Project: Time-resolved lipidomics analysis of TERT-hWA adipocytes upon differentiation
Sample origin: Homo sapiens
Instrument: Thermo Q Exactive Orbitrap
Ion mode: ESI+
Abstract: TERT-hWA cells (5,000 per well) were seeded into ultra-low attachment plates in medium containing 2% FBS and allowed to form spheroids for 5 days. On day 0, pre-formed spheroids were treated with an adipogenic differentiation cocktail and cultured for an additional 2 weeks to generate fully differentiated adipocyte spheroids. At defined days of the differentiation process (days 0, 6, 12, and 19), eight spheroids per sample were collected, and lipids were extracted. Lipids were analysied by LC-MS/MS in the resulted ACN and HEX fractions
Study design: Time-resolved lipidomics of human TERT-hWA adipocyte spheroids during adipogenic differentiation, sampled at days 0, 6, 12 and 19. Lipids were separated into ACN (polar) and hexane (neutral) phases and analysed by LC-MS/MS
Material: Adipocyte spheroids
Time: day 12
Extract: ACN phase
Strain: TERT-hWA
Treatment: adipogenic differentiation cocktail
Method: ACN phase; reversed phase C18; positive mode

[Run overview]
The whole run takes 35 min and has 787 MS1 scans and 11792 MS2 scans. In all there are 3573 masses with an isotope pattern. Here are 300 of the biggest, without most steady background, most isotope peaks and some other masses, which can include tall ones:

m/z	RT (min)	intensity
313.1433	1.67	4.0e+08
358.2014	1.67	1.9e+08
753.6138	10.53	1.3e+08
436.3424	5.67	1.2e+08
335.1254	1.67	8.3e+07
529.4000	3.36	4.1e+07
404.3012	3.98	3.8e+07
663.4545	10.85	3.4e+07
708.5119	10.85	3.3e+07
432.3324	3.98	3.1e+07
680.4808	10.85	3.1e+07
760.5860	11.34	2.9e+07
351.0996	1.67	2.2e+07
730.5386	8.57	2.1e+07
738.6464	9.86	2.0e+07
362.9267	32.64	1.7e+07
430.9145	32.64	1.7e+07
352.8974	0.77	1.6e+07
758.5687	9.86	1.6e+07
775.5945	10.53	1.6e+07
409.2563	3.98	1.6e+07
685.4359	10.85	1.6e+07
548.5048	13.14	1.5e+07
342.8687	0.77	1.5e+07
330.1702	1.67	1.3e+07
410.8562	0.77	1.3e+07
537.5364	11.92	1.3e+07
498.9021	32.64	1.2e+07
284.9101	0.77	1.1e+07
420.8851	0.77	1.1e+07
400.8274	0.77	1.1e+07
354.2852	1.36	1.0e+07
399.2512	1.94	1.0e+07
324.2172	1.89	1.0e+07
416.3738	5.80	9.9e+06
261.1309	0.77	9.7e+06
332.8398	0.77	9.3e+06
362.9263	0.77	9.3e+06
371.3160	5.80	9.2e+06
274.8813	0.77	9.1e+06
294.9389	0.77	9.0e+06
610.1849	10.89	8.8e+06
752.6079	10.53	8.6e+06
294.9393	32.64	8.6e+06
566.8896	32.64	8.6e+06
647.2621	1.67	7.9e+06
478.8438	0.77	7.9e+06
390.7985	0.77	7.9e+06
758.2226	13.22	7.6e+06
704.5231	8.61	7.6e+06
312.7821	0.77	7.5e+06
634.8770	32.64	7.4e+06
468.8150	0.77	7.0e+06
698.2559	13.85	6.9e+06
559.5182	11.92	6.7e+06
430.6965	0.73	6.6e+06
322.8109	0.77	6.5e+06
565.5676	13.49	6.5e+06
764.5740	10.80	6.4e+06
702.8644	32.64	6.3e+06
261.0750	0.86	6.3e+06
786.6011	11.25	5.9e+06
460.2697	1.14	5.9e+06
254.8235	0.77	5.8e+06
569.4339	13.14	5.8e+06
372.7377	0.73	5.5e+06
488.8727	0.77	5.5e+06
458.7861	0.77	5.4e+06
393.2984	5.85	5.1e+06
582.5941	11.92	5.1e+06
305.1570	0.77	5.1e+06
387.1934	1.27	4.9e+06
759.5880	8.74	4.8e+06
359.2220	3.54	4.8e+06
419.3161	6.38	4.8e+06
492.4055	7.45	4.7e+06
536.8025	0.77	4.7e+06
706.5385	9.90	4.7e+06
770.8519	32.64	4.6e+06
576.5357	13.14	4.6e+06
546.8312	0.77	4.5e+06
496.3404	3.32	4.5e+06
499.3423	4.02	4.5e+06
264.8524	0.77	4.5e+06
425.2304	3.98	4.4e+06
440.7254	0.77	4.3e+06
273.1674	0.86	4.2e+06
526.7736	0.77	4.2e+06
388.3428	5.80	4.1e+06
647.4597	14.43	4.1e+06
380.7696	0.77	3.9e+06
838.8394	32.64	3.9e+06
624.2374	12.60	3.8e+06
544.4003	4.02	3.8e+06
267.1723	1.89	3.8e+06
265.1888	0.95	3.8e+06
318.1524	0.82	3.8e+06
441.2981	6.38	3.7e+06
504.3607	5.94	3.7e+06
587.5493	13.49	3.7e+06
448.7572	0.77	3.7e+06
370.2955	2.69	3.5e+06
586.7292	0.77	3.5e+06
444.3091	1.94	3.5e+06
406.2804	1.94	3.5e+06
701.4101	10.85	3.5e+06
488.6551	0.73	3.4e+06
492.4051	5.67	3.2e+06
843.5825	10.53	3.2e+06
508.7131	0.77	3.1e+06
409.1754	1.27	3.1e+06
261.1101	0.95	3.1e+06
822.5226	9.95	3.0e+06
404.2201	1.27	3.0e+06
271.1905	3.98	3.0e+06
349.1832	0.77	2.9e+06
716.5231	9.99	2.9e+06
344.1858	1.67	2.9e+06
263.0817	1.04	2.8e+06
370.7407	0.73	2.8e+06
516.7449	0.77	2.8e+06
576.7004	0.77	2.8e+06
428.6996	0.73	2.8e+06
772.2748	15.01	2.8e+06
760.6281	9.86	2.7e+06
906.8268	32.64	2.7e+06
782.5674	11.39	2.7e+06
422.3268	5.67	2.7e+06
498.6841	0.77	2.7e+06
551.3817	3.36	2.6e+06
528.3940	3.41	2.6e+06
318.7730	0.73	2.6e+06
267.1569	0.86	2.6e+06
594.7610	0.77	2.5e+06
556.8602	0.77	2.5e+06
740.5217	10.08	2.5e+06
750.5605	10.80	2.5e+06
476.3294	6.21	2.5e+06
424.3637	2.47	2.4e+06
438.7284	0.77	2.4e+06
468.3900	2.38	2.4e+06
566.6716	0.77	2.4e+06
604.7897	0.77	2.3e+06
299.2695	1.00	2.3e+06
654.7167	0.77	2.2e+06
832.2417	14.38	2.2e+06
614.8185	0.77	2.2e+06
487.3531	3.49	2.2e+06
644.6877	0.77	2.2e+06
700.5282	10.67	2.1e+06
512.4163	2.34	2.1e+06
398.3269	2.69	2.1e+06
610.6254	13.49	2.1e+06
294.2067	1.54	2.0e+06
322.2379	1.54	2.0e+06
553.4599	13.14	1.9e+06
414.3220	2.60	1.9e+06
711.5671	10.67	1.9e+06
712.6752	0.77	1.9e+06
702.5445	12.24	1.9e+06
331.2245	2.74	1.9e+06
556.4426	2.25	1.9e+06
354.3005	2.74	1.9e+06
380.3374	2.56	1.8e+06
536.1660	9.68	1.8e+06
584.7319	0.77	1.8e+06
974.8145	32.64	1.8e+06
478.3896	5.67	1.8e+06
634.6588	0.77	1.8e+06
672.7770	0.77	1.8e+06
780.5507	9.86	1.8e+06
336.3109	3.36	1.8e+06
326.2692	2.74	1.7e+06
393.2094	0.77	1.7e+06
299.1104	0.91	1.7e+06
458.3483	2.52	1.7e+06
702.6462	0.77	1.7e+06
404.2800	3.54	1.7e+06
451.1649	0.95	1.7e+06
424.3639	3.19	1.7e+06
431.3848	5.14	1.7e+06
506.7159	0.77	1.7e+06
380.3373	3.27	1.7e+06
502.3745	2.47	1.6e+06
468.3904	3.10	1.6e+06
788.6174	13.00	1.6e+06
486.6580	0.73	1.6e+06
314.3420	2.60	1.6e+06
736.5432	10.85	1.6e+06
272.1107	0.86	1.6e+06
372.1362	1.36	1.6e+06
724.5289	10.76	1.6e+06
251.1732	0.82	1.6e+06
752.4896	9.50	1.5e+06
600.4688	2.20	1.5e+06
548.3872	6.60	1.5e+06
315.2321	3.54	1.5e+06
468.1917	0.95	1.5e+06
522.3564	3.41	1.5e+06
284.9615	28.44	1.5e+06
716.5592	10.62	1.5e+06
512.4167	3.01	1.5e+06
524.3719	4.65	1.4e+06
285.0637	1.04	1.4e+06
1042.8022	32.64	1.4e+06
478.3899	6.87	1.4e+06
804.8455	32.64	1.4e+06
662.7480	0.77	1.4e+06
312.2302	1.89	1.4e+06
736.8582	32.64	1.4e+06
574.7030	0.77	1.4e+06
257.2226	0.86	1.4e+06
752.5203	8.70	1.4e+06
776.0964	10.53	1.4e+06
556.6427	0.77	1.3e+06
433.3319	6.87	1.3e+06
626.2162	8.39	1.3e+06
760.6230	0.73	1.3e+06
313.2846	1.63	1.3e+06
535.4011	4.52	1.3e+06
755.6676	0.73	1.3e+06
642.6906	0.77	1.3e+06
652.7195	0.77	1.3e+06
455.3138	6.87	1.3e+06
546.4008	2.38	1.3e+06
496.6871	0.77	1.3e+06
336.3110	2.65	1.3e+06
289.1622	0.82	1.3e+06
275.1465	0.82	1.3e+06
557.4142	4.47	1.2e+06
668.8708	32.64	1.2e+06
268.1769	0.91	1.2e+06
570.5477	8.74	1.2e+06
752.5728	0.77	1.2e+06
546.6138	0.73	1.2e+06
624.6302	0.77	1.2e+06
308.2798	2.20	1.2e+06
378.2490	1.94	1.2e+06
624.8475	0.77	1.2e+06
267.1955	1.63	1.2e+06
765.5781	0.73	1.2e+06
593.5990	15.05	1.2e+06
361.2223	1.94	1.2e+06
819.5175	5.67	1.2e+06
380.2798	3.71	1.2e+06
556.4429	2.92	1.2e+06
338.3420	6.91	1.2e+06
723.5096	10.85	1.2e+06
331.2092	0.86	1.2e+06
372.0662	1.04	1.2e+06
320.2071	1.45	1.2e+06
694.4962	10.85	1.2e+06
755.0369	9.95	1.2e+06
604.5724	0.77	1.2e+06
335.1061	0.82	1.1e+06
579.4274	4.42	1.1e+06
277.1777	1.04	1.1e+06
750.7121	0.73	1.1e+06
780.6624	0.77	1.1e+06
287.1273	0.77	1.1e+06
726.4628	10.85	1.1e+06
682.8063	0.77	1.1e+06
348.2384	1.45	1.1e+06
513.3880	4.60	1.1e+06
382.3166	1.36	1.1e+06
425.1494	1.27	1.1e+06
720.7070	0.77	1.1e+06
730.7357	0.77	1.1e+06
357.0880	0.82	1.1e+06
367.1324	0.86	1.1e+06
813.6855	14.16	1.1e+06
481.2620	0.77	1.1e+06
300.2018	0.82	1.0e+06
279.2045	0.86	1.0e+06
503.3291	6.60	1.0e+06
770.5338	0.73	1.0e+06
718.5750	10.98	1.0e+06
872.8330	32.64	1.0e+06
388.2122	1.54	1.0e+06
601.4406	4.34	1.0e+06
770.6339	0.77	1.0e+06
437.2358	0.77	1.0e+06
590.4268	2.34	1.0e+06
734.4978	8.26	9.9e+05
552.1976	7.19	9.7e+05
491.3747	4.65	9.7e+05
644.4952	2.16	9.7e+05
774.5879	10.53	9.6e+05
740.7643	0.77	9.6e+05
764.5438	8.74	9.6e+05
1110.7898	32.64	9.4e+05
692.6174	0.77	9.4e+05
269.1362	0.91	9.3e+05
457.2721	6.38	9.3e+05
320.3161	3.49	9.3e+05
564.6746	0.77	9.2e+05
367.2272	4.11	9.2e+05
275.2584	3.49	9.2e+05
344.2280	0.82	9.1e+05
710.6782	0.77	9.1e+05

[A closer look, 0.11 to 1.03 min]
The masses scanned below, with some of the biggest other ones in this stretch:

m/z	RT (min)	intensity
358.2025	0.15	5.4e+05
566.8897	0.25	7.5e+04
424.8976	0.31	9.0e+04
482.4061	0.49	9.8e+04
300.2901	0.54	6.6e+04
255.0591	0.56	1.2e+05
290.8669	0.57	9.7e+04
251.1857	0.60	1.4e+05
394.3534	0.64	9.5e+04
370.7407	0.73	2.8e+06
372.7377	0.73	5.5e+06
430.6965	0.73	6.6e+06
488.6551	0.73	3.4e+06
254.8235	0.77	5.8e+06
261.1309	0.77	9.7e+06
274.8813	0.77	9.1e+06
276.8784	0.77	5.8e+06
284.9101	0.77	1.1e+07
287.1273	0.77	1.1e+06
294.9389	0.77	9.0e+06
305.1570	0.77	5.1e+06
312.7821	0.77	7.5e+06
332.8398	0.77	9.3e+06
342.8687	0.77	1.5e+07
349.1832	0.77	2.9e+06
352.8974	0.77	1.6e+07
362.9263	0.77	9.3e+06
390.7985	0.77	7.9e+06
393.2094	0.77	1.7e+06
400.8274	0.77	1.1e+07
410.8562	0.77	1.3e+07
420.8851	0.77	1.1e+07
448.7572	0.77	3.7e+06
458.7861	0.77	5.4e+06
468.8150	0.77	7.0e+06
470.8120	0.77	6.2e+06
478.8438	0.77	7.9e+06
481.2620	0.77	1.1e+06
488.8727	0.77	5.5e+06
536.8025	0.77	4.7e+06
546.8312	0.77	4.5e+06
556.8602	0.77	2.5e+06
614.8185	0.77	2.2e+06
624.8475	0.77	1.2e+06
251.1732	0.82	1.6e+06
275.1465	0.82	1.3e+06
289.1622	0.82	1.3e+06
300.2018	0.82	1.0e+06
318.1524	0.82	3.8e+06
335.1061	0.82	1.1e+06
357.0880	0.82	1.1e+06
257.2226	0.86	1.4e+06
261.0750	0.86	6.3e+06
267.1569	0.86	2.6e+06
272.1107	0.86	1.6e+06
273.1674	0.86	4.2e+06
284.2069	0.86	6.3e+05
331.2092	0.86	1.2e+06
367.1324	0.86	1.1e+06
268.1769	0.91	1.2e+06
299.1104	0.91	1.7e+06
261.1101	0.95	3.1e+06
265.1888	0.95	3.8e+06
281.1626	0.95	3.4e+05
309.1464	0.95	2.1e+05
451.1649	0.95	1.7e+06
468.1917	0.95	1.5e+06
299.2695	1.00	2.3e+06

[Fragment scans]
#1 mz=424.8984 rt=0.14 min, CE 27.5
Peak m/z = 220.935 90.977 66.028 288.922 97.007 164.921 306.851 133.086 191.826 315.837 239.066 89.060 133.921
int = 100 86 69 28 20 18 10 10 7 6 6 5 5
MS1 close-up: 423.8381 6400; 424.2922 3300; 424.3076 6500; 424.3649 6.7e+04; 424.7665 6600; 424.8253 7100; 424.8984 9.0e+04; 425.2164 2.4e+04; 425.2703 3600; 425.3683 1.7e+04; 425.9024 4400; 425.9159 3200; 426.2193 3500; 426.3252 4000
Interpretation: Likely inorganic or metal-containing ion.

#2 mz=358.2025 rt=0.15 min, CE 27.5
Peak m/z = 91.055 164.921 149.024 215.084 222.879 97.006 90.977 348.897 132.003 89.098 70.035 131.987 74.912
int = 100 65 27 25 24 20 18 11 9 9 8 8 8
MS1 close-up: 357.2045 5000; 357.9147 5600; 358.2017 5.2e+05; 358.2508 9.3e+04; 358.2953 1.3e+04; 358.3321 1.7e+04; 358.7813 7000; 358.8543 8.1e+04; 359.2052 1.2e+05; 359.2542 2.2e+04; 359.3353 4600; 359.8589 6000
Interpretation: Ion formula probably C21H28NO4+. A better scan would help confirm this. Much of the strong signal is not assigned to this ion.

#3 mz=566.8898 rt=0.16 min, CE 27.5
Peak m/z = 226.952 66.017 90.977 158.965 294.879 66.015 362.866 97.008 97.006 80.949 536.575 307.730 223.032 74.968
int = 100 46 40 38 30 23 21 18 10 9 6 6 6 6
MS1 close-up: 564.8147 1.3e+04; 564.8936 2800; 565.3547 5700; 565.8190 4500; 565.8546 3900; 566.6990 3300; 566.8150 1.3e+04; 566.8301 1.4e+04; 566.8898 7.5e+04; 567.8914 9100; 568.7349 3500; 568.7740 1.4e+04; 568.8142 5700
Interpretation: Likely salt cluster ion.

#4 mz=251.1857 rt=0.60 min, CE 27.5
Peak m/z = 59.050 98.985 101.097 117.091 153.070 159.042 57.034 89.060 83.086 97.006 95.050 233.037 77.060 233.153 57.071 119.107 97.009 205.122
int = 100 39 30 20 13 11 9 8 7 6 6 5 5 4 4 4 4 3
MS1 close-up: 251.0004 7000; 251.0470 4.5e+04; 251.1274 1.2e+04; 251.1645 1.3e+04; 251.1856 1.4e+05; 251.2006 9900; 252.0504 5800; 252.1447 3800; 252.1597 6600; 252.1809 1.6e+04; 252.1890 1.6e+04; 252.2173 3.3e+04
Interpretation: Likely formula C12H26O5 ([M+H]+, ion C12H27O5+). Likely class: Organooxygen compounds.
Candidates for C12H26O5 [M+H]+, with the chance of each:
Tetrapropylene glycol, CC(O)COC(C)COC(C)COC(C)CO 0.31
1-[2-[2-(2-hydroxypropoxy)propoxy]propoxy]propan-2-ol, CC(O)COCC(C)OCC(C)OCC(C)O 0.06
3-[3-[3-(3-hydroxypropoxy)propoxy]propoxy]propan-1-ol, OCCCOCCCOCCCOCCCO 0.05
CC(O)COC(C)COCC(C)OCC(C)O 0.03
none of these 0.55
Annotated peaks:
57.034: C3H5O+
59.050: C3H7O+ loss of C9H20O4
77.060: C3H9O2+ loss of C9H18O3
83.086: C6H11+
89.060: C4H9O2+ loss of C8H18O3
95.050: C6H7O+
101.097: C6H13O+ loss of C6H14O4
117.091: C6H13O2+ loss of C6H14O3

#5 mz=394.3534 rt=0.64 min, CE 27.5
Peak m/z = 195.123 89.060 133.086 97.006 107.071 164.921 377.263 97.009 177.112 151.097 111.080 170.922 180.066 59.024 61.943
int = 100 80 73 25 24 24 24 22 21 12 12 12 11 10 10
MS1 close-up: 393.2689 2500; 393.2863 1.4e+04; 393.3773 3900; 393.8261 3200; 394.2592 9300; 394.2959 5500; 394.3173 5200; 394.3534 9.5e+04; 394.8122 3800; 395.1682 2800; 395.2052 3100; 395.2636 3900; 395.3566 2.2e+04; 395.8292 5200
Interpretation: Likely formula C21H44O5 ([M+NH4]+, ion C21H48NO5+).
Candidates for C21H44O5 [M+NH4]+, with the chance of each:
2-[2-[2-(2-tridecoxyethoxy)ethoxy]ethoxy]ethanol, CCCCCCCCCCCCCOCCOCCOCCOCCO 0.13
2-[2-[2-(2-tridecan-7-yloxyethoxy)ethoxy]ethoxy]ethanol, CCCCCCC(CCCCCC)OCCOCCOCCOCCO 0.06
CCCCCCCCCCCC(C)OCCOCCOCCOCCO (in silico) 0.04
none of these 0.77
Annotated peaks:
107.071: C4H11O3+
111.080: C7H11O+
151.097: C6H15O4+
195.123: C8H19O5+ loss of C13H29N

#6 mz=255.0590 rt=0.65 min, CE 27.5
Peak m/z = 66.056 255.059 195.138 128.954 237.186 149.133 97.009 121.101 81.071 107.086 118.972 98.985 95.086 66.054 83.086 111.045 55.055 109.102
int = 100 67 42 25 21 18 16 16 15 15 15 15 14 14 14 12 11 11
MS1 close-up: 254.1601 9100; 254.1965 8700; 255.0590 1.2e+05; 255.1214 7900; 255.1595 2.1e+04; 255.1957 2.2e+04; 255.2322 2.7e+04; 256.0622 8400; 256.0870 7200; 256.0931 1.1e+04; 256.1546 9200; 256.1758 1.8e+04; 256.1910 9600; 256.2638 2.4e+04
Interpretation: No annotation.

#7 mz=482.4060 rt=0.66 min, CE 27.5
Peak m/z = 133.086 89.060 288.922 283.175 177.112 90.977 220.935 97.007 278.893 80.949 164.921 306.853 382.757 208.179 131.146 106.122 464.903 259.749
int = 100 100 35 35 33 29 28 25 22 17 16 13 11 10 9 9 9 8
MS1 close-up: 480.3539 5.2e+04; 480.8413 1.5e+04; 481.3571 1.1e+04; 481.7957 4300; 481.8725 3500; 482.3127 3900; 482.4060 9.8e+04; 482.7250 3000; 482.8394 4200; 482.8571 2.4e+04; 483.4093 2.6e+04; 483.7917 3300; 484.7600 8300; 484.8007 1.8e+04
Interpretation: Likely formula C25H52O7 ([M+NH4]+, ion C25H56NO7+). A better scan would help confirm this.
Candidates for C25H52O7 [M+NH4]+, with the chance of each:
CCCCCCCCCCCCCOCCOCCOCCOCCOCCOCCO 0.26
CC(C)CCCCCCCCCCOCCOCCOCCOCCOCCOCCO 0.04
CCCCCCCCCCCC(C)OCCOCCOCCOCCOCCOCCO (in silico) 0.03
none of these 0.67
Annotated peaks:
283.175: C12H27O7+ loss of C13H29N

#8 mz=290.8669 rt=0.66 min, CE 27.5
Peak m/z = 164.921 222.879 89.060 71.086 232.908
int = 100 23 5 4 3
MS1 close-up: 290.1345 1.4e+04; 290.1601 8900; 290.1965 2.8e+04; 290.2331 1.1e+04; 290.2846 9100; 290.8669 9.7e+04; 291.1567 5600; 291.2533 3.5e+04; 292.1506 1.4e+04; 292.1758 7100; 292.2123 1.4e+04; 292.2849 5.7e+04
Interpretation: Likely inorganic or metal-containing ion.

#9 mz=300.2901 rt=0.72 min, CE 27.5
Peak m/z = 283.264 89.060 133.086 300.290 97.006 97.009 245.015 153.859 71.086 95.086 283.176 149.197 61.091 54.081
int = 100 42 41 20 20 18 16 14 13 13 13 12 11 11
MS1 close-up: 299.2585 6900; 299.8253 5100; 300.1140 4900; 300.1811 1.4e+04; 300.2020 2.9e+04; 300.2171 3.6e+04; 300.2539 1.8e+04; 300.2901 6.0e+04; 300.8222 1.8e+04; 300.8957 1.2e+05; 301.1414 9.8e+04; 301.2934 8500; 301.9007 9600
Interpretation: The ion is C18H38NO2+.
Annotated peaks:
71.086: C5H11+
95.086: C7H11+
283.264: C18H35O2+ loss of NH3
300.290: C18H38NO2+ precursor

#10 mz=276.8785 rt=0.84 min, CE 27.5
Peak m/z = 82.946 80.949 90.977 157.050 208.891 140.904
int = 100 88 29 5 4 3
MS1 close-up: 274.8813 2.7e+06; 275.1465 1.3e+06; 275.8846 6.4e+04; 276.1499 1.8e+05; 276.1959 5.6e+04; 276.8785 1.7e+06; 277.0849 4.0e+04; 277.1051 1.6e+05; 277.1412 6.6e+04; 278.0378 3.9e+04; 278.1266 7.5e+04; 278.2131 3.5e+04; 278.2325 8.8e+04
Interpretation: Likely inorganic or metal-containing ion.

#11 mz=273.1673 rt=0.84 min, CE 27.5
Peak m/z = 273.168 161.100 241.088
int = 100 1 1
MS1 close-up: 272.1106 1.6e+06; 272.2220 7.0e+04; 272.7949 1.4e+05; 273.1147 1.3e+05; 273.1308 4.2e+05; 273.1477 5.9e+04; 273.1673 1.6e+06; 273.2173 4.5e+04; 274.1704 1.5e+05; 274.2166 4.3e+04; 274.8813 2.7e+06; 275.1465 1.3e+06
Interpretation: The ion is C12H26NaO5+. This ion alone may not settle the call.

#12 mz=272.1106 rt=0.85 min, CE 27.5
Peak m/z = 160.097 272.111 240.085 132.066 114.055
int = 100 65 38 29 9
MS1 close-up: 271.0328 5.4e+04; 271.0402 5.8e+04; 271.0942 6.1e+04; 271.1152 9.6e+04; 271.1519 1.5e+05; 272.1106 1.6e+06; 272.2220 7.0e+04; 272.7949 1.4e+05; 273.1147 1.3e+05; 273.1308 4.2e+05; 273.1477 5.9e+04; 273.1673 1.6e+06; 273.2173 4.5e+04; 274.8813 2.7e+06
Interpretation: Neutral losses: CH4O to 240.085. Small ions: 160.097 C7H14NO3+, 132.066 C5H10NO3+, 114.055 C5H8NO2+. Tentative formulas, best first: C10H19NNaO6+ 0.32.

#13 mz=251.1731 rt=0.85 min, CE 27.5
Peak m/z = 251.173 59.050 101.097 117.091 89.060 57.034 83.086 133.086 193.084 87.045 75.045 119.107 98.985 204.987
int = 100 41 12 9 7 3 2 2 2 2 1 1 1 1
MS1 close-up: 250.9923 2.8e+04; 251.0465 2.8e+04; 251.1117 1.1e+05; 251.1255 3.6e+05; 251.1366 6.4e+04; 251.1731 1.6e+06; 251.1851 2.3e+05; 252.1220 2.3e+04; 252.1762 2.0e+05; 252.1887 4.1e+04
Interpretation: Small ions: 117.091 C6H13O2+, 101.097 C6H13O+, 89.060 C4H9O2+.

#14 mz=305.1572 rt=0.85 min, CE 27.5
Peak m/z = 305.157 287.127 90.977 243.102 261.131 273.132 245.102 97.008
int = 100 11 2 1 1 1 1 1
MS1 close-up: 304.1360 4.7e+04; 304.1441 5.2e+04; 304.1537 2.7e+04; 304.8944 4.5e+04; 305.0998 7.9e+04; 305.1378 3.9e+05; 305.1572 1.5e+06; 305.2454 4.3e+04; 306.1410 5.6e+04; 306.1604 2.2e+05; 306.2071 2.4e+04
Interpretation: The ion is C12H26NaO7+. A better scan would help confirm this.

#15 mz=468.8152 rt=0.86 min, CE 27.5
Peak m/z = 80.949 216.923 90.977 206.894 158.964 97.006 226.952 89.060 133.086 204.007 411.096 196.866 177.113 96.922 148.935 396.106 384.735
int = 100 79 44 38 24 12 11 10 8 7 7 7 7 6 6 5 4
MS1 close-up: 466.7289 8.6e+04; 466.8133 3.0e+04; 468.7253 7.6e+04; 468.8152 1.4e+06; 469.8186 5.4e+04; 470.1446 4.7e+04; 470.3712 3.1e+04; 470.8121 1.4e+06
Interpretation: Likely inorganic or metal-containing ion.

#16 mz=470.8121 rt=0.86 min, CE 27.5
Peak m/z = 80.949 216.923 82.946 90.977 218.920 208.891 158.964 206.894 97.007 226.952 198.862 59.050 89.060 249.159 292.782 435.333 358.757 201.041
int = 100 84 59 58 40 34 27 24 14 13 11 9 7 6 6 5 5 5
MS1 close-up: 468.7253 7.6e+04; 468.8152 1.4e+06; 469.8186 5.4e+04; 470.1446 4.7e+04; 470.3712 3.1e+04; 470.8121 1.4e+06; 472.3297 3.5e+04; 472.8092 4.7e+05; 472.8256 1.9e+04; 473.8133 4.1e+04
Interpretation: Likely inorganic or metal-containing ion.

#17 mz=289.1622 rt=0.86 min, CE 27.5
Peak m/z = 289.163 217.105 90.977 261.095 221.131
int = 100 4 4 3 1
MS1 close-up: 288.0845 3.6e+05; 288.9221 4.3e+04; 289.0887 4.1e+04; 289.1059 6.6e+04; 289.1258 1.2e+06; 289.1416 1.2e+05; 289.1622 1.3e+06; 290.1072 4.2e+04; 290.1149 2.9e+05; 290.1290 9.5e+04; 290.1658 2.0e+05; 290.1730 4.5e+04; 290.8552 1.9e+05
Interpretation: Ion formula probably C12H26NaO6+. The spectrum may be mixed.

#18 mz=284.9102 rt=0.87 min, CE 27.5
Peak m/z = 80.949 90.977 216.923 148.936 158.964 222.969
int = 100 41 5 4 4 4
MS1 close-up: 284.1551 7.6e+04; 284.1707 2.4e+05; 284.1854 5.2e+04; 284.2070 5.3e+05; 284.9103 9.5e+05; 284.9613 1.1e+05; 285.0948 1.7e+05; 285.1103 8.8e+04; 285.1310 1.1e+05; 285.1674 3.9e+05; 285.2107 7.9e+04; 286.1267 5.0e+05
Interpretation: Likely inorganic or metal-containing ion. The spectrum may be mixed.

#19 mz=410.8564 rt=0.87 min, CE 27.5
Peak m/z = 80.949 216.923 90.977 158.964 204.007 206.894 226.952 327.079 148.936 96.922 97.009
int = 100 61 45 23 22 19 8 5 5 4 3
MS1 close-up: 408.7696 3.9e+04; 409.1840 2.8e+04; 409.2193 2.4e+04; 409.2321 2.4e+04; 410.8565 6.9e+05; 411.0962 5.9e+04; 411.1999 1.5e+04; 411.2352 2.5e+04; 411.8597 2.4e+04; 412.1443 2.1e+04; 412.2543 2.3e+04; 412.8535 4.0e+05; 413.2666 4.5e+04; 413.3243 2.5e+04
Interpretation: Likely inorganic or metal-containing ion.

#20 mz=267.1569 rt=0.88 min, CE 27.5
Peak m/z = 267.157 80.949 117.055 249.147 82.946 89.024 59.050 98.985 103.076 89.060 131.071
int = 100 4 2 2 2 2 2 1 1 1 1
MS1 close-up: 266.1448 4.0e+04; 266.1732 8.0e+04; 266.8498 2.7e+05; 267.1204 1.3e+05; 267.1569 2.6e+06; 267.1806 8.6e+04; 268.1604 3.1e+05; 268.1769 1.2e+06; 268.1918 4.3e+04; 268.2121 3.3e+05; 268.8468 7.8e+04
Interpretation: Ion formula probably C13H24NaO4+. Likely class: Fatty Acyls.
Annotated peaks:
59.050: C3H7O+
89.024: C3H5O3+ loss of C10H19NaO
89.060: C4H9O2+ loss of C9H15NaO2
103.076: C5H11O2+ loss of C8H13NaO2
117.055: C5H9O3+ loss of C8H15NaO
131.071: C6H11O3+ loss of C7H13NaO
249.147: C13H22NaO3+ loss of H2O
267.157: C13H24NaO4+ precursor

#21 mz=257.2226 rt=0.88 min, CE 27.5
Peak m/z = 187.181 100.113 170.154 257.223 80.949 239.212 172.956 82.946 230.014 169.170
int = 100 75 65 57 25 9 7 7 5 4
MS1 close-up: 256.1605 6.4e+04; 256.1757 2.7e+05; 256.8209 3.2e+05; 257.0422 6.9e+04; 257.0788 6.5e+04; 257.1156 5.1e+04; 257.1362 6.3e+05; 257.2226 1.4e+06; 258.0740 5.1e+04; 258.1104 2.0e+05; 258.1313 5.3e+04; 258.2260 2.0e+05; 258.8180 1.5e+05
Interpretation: Likely formula C14H28N2O2 ([M+H]+, ion C14H29N2O2+). The spectrum may be mixed.
Annotated peaks:
100.113: C6H14N+ loss of C8H15NO2
170.154: C10H20NO+ loss of C4H9NO
187.181: C10H23N2O+ loss of C4H6O
239.212: C14H27N2O+ loss of H2O
257.223: C14H29N2O2+ precursor

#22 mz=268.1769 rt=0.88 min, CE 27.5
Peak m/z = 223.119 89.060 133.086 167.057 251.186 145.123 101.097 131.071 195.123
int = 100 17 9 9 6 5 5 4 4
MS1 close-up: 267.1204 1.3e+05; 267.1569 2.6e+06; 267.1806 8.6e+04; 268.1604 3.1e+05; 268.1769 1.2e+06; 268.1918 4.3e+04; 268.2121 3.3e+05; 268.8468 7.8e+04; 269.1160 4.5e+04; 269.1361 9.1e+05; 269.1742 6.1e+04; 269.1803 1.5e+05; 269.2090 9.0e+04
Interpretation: Ion formula probably C11H26NO6+. A better scan would help confirm this.

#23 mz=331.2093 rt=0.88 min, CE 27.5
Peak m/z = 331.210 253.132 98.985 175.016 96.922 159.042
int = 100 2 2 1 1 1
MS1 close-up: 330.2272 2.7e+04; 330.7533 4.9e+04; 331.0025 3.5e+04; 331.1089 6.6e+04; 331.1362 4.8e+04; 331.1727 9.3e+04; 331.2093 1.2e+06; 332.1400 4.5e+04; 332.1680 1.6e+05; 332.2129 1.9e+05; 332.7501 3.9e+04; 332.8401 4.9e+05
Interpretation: Ion formula probably C15H32NaO6+. This ion alone may not settle the call.

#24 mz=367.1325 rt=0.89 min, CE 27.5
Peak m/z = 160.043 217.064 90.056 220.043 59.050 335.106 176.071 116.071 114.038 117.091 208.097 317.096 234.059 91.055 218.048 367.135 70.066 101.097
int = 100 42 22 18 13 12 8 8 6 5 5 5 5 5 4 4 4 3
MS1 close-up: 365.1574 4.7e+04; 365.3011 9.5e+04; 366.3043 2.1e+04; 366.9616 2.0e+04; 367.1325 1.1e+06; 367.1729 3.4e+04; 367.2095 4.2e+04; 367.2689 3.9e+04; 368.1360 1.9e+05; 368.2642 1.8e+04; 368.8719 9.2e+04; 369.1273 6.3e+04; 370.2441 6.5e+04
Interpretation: Likely COC(=O)C(NC(=O)Cc1ccccc1)C1NC(C(=O)O)C(C)(C)S1 (C17H22N2O5S, [M+H]+).
Candidates for C17H22N2O5S [M+H]+, with the chance of each:
COC(=O)C(NC(=O)Cc1ccccc1)C1NC(C(=O)O)C(C)(C)S1 0.71
none of these 0.29
Annotated peaks:
59.050: C3H7O+
70.066: C4H8N+
90.056: C3H8NO2+
91.055: C7H7+ benzyl/tropylium
114.038: C5H8NS+
116.071: C5H10NO2+
117.091: C6H13O2+
160.043: C6H10NO2S+ (*C1NC(C(=O)O)C(C)(C)S1)
176.071: C10H10NO2+ loss of C7H13NO3S
208.097: C11H14NO3+ (*C(NC(=O)Cc1ccccc1)C(=O)OC)
218.048: C8H12NO4S+ loss of C9H11NO
220.043: C11H10NO2S+ loss of C6H13NO3
234.059: C12H12NO2S+ loss of C5H11NO3
317.096: C16H17N2O3S+
335.106: C16H19N2O4S+ loss of CH4O
367.135: C17H23N2O5S+ precursor

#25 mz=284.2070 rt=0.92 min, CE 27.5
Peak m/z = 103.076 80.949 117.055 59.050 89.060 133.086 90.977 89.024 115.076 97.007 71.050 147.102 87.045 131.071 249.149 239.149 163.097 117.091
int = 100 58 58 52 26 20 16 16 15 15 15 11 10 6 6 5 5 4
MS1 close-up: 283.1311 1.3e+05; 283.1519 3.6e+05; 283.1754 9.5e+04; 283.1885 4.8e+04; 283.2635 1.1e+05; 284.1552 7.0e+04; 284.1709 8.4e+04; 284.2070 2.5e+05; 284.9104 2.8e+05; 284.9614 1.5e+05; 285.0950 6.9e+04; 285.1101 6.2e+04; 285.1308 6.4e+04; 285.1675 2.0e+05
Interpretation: Likely formula C12H26O6 ([M+NH4]+, ion C12H30NO6+).
Candidates for C12H26O6 [M+NH4]+, with the chance of each:
2,5,8,11,14,17-Hexaoxaoctadecane, COCCOCCOCCOCCOCCOC 0.21
none of these 0.79
Annotated peaks:
59.050: C3H7O+
71.050: C4H7O+
87.045: C4H7O2+
89.024: C3H5O3+
89.060: C4H9O2+
103.076: C5H11O2+
115.076: C6H11O2+
117.055: C5H9O3+
117.091: C6H13O2+
131.071: C6H11O3+
133.086: C6H13O3+
147.102: C7H15O3+
239.149: C10H23O6+ loss of C2H7N

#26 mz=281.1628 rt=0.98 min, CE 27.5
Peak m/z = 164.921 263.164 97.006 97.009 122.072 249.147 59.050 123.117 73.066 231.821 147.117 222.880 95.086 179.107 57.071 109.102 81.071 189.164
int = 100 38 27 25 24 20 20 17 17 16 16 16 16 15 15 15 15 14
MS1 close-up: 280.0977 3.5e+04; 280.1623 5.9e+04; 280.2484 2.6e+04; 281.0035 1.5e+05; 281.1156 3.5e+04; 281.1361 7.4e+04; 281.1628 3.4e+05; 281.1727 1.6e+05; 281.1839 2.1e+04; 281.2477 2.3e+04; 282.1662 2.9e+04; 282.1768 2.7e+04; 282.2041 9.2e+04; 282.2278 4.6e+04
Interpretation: Small ions: 147.117 C11H15+, 123.117 C9H15+, 122.072 C6H8N3+, 109.102 C8H13+, 95.086 C7H11+. The spectrum may be mixed.

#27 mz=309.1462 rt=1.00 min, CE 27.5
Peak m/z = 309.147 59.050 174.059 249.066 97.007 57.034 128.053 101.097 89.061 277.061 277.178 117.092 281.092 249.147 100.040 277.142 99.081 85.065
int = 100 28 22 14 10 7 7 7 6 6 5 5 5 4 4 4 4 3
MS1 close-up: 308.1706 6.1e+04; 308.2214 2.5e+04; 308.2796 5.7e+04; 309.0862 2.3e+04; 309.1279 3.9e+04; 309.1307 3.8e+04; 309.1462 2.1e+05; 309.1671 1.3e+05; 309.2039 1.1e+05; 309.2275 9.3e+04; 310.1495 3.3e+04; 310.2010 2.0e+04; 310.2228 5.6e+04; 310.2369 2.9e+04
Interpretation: Small ions: 117.092 C6H13O2+, 101.097 C6H13O+, 100.040 C4H6NO2+, 99.081 C6H11O+, 85.065 C5H9O+. The spectrum may be mixed.

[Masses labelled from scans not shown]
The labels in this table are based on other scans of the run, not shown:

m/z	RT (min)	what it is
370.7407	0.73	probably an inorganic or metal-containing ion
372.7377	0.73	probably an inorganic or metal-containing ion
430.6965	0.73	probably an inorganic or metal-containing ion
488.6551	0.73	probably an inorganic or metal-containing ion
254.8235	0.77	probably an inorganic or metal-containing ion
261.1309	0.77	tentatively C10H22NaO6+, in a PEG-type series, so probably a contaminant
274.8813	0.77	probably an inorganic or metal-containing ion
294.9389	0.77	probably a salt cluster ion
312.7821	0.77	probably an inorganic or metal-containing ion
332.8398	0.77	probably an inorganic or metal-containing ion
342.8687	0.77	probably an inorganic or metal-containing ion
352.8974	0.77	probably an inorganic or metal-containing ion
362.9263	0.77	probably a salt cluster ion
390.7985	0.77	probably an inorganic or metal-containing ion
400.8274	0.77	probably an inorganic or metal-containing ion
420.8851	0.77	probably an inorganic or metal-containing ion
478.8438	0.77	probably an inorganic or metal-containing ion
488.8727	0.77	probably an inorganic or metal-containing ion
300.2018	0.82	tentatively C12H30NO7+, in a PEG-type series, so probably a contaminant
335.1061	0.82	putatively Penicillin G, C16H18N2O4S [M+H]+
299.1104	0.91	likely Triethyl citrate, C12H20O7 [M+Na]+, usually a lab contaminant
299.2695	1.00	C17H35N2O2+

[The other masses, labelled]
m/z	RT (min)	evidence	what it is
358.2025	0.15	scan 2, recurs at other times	tentatively C21H28NO4+ (the spectrum may be mixed) (perhaps background, or a peak's tail)
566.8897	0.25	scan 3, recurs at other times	probably a salt cluster ion (perhaps background, or a peak's tail)
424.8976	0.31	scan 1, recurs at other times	probably an inorganic or metal-containing ion (perhaps background, or a peak's tail)
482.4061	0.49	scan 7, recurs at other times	probably C25H52O7 [M+NH4]+ (perhaps background, or a peak's tail)
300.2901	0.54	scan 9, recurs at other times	C18H38NO2+ (perhaps background, or a peak's tail)
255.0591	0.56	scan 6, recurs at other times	not assigned (perhaps background, or a peak's tail)
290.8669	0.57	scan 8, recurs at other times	probably an inorganic or metal-containing ion (perhaps background, or a peak's tail)
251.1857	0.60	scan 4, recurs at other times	probably C12H26O5 [M+H]+ (perhaps background, or a peak's tail)
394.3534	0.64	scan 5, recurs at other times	probably C21H44O5 [M+NH4]+ (perhaps background, or a peak's tail)
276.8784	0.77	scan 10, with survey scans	probably an isotope peak of 274.8813
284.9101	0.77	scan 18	probably an inorganic or metal-containing ion
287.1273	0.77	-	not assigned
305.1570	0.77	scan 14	probably C12H26NaO7+, in a PEG-type series, so probably a contaminant
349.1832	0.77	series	likely a PEG-type polymer or detergent, one of a series with steps of C2H4O
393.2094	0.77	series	likely a PEG-type polymer or detergent, one of a series with steps of C2H4O
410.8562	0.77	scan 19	probably an inorganic or metal-containing ion
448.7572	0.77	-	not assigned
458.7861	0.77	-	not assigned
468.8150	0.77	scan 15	probably an inorganic or metal-containing ion
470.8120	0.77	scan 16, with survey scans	probably an isotope peak of 468.8150
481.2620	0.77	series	likely a PEG-type polymer or detergent, one of a series with steps of C2H4O
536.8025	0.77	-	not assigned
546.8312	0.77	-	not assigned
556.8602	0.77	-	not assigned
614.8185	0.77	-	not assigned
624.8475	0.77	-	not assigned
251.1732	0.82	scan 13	not assigned
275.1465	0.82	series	likely a PEG-type polymer or detergent, one of a series with steps of C2H4O
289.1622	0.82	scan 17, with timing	probably [M+Na]+ of the molecule that gives 284.2069 (C12H26O6)
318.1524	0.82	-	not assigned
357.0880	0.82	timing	probably [M+Na]+ of the molecule that gives 335.1061 (putatively Penicillin G)
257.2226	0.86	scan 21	probably C14H28N2O2 [M+H]+ (the spectrum may be mixed)
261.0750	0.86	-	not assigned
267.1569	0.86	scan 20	tentatively C13H24NaO4+
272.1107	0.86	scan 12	not assigned
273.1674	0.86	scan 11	probably C12H26NaO5+
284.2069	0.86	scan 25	probably C12H26O6 [M+NH4]+
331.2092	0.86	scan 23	tentatively C15H32NaO6+
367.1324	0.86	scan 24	likely COC(=O)C(NC(=O)Cc1ccccc1)C1NC(C(=O)O)C(C)(C)S1, C17H22N2O5S [M+H]+
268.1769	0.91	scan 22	tentatively C11H26NO6+
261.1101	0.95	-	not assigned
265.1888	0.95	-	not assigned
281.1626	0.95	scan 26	not assigned
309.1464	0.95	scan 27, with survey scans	probably an isotope peak of 307.1517
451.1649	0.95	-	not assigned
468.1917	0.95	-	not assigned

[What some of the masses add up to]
- At 0.82 min, 2 masses probably come from one molecule, putatively Penicillin G (C16H18N2O4S): 335.1061 [M+H]+ and 357.0880 [M+Na]+.
- At 0.86 min, 2 masses probably come from one molecule, C12H26O6: 284.2069 [M+NH4]+ and 289.1622 [M+Na]+.